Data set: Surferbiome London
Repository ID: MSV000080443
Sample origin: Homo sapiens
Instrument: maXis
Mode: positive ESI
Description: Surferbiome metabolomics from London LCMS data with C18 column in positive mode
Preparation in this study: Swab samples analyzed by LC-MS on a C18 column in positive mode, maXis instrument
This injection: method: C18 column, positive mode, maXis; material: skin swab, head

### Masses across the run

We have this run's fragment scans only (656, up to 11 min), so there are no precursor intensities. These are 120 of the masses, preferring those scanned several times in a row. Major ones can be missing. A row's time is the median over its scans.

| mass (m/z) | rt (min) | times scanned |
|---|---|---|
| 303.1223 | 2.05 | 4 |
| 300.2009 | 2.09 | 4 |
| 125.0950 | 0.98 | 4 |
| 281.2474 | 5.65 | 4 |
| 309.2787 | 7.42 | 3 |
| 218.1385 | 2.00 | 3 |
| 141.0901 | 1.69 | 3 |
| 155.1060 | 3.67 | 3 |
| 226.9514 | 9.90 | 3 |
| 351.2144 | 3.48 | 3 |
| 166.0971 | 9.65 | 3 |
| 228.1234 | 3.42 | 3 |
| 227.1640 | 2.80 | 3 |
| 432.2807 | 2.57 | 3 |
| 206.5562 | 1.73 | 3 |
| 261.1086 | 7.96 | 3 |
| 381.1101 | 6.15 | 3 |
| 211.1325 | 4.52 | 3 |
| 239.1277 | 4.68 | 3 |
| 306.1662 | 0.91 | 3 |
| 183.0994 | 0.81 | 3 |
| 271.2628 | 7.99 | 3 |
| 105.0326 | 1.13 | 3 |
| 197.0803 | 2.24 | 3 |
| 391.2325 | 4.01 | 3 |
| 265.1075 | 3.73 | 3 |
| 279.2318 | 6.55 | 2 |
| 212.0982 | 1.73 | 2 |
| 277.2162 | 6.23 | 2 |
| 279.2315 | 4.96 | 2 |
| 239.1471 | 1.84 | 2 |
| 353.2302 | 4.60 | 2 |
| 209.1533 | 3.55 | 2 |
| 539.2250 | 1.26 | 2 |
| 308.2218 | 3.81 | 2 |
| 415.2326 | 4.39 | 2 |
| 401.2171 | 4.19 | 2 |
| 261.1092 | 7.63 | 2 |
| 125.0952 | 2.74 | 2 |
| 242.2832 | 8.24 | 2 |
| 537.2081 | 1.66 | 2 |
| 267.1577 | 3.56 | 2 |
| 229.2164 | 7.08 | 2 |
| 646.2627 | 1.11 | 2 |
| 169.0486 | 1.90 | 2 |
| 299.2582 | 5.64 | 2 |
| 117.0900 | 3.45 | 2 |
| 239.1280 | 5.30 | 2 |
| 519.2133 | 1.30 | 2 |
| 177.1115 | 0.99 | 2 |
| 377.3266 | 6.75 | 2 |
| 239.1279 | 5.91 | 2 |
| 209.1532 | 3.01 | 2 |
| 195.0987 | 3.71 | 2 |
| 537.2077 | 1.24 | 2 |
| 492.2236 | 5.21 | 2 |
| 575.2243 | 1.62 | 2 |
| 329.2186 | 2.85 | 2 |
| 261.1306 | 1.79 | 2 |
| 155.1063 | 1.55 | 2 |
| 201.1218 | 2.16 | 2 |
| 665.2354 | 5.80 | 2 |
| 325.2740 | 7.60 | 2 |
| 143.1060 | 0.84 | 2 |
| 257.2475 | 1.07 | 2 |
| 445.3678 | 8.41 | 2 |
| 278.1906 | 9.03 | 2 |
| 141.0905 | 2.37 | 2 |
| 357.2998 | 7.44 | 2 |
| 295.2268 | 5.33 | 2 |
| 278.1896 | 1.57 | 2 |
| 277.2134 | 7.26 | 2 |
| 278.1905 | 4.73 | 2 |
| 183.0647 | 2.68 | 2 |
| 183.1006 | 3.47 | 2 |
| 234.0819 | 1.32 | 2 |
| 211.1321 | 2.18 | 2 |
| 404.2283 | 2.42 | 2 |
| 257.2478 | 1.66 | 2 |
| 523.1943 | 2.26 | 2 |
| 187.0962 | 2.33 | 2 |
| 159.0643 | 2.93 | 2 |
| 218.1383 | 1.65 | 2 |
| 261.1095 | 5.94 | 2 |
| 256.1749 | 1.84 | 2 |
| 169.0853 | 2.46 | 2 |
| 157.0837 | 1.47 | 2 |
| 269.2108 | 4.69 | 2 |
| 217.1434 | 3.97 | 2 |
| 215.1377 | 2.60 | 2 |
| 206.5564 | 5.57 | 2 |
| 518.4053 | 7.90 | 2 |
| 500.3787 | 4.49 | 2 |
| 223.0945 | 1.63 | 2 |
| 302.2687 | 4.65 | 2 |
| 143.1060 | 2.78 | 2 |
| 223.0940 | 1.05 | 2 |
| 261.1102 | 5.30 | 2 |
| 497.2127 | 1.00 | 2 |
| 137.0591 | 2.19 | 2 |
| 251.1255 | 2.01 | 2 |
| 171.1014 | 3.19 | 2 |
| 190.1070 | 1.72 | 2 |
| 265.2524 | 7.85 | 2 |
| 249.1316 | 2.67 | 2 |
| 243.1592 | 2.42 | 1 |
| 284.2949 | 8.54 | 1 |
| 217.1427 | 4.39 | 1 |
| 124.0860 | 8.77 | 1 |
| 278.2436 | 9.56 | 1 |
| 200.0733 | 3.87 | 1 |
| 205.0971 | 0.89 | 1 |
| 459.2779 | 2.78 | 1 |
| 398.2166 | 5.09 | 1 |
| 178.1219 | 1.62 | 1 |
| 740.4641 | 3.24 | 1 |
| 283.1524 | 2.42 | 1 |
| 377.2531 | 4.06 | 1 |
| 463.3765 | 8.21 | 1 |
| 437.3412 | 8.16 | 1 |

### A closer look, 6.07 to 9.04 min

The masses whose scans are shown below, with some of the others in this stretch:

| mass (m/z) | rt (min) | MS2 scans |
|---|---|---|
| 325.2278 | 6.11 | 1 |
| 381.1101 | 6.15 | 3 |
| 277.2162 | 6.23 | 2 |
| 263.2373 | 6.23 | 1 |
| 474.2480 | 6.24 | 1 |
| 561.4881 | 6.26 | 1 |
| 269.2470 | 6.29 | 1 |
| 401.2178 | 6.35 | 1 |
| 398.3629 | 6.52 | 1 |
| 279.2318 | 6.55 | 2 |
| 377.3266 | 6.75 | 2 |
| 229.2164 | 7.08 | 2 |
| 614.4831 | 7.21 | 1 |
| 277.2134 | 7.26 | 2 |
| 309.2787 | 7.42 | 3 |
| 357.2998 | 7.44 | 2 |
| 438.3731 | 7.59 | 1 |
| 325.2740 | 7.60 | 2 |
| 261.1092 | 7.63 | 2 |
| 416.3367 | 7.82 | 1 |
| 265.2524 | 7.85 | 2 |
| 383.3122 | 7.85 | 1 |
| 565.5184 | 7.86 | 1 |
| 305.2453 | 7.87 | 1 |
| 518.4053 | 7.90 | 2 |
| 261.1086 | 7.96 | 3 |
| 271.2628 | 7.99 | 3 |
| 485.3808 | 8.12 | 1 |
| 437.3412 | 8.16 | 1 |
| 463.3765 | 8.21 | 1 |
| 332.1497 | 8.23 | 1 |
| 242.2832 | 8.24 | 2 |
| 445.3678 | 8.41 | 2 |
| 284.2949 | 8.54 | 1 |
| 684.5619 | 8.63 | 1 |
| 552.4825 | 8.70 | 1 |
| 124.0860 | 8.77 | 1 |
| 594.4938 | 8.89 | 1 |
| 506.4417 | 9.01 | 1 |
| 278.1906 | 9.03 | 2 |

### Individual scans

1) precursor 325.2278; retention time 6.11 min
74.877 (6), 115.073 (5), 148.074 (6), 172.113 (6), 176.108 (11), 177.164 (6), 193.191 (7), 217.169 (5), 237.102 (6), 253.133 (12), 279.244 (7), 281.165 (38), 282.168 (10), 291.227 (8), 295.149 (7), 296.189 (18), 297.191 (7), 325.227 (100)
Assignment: Ion formula probably C21H29N2O+.

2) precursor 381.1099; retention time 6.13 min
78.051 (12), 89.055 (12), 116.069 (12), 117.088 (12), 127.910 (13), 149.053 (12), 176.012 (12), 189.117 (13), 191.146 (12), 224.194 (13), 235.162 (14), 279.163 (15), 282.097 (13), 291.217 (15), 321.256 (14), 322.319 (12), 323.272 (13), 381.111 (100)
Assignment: Ion formula probably C20H22KO5+. Another ion of the same compound would help confirm this. Much of the strong signal is not assigned to this ion.

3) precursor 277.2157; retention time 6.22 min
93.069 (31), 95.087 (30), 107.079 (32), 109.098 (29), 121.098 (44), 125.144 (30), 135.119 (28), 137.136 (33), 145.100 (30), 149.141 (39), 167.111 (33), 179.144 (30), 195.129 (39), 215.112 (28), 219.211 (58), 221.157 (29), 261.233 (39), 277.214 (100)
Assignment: Ion formula probably C18H29O2+. Much of the strong signal is not assigned to this ion.

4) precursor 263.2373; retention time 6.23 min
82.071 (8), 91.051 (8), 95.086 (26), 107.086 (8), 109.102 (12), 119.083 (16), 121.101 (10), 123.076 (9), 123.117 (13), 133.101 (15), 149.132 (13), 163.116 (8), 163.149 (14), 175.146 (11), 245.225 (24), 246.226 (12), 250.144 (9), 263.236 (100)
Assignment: Composition C18H31O+; not identified further.

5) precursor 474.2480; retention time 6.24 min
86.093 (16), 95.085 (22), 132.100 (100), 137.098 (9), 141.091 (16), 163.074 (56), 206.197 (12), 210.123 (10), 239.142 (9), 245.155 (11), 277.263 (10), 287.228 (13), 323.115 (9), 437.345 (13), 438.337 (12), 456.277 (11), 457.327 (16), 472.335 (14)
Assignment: Ion formula probably C26H36NO7+. A better scan would help confirm this.

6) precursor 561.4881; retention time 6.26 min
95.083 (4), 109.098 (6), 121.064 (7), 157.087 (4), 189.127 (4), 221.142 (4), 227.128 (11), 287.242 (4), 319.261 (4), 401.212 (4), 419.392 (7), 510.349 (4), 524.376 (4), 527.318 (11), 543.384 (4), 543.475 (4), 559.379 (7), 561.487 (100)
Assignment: Ion formula probably C36H65O4+.

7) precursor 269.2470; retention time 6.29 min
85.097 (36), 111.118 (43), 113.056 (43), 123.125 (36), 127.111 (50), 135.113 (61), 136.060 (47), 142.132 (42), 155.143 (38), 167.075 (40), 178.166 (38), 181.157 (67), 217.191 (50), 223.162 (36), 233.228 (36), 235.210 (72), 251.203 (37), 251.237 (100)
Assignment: Ion formula probably C17H33O2+. Much of the strong signal is not assigned to this ion.

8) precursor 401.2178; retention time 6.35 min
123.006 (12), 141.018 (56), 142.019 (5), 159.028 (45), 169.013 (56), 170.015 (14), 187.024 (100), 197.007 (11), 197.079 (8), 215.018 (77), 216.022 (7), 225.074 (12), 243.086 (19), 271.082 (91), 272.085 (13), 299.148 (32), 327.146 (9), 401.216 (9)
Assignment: Likely formula C20H32O8 ([M+H]+, ion C20H33O8+). (p = 0.95). Class: Carboxylic acids and derivatives.
Peaks: 141.018 C6H5O4+; 159.028 C6H7O5+; 169.013 C7H5O5+; 187.024 C7H7O6+; 197.007 C8H5O6+; 215.018 C8H7O7+; 225.074 C11H13O5+; 243.086 C11H15O6+; 299.148 C15H23O6+; 401.216 C20H33O8+ (precursor)

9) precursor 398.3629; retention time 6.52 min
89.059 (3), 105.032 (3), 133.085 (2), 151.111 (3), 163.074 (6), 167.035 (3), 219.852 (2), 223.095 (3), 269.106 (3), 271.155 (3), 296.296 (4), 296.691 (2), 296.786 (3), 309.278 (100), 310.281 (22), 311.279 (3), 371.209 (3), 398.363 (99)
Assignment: Ion formula probably C24H48NO3+. A better scan would help confirm this. (p = 0.87).
Peaks: 309.278 C20H37O2+ (C4H11NO lost); 398.363 C24H48NO3+ (precursor)

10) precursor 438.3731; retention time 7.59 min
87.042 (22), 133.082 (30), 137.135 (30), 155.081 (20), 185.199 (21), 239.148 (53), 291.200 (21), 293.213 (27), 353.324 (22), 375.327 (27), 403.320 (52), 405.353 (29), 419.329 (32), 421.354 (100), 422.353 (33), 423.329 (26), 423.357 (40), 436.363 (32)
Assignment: No formula scored well. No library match.

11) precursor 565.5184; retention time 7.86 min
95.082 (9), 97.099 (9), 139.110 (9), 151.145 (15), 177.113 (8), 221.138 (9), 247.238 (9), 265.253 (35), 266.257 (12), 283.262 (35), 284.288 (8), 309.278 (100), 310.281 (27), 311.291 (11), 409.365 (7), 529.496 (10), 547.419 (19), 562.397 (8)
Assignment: Composition C36H69O4+; not identified further. (p = 0.99). Class: Fatty Acyls.
Peaks: 265.253 C18H33O+; 283.262 C18H35O2+; 309.278 C20H37O2+; 409.365 C26H49O3+; 529.496 C36H65O2+ (2 H2O lost)

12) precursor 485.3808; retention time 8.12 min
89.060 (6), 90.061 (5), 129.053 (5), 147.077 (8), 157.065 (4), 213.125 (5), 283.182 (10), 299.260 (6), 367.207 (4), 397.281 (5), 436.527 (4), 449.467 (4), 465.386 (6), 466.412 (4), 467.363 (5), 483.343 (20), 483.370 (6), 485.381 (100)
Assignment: No formula scored well. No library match.

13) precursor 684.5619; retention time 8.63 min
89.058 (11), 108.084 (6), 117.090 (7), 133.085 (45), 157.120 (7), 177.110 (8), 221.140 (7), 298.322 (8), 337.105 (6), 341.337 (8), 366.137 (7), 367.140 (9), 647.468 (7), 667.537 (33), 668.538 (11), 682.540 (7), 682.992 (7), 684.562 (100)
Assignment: Ion formula probably C36H78NO10+.

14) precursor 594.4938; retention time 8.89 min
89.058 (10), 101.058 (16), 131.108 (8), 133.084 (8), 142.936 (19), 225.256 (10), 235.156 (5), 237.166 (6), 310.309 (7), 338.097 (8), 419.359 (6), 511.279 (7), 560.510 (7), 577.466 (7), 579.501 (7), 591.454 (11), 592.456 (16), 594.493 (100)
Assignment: Neutral losses: NH3 to 577.466. Fragments with one fitting formula: 89.058 C4H9O2+. No formula scored well. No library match.

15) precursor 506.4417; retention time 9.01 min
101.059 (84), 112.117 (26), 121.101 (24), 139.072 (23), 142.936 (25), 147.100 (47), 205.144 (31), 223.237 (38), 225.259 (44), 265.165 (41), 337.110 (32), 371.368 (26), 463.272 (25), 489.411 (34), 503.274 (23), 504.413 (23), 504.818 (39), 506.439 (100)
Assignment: Neutral losses: NH3 to 489.411. Fragments with one fitting formula: 121.101 C9H13+. No formula scored well. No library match.

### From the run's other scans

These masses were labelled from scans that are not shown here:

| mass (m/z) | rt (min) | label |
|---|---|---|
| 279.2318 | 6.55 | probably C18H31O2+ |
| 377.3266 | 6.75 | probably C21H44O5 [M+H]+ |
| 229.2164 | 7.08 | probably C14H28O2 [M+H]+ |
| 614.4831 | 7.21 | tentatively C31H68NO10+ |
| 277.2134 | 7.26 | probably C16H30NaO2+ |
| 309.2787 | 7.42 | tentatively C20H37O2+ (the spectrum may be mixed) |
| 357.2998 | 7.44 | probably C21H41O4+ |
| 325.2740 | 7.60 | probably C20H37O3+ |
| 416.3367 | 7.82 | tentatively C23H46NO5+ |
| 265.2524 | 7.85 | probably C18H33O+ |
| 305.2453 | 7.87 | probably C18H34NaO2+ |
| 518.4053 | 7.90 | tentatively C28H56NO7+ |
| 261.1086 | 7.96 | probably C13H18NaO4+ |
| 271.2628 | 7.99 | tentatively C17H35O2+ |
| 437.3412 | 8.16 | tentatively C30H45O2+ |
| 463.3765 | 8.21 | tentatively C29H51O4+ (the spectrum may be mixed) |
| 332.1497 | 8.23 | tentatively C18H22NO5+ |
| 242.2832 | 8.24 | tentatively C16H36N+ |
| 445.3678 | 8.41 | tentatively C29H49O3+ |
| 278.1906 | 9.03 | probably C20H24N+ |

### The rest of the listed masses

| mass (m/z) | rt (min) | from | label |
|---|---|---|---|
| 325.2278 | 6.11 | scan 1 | tentatively C21H29N2O+ |
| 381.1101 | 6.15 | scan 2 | tentatively C20H22KO5+ (the spectrum may be mixed) |
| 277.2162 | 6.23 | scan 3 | tentatively C18H29O2+ (the spectrum may be mixed) |
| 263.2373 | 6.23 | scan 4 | probably C18H31O+ |
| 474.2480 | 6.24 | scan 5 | tentatively C26H36NO7+ |
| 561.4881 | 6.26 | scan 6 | tentatively C36H65O4+ |
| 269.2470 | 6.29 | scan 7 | tentatively C17H33O2+ (the spectrum may be mixed) |
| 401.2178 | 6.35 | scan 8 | probably C20H32O8 [M+H]+ |
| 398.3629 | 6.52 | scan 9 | tentatively C24H48NO3+ |
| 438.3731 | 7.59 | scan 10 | unknown |
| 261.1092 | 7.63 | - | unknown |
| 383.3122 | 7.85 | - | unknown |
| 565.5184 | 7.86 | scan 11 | C36H69O4+ |
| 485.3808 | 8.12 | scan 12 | unknown |
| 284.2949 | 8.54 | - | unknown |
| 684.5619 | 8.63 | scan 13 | tentatively C36H78NO10+ |
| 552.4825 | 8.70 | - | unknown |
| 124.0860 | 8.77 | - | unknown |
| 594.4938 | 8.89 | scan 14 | unknown |
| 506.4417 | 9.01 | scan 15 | unknown |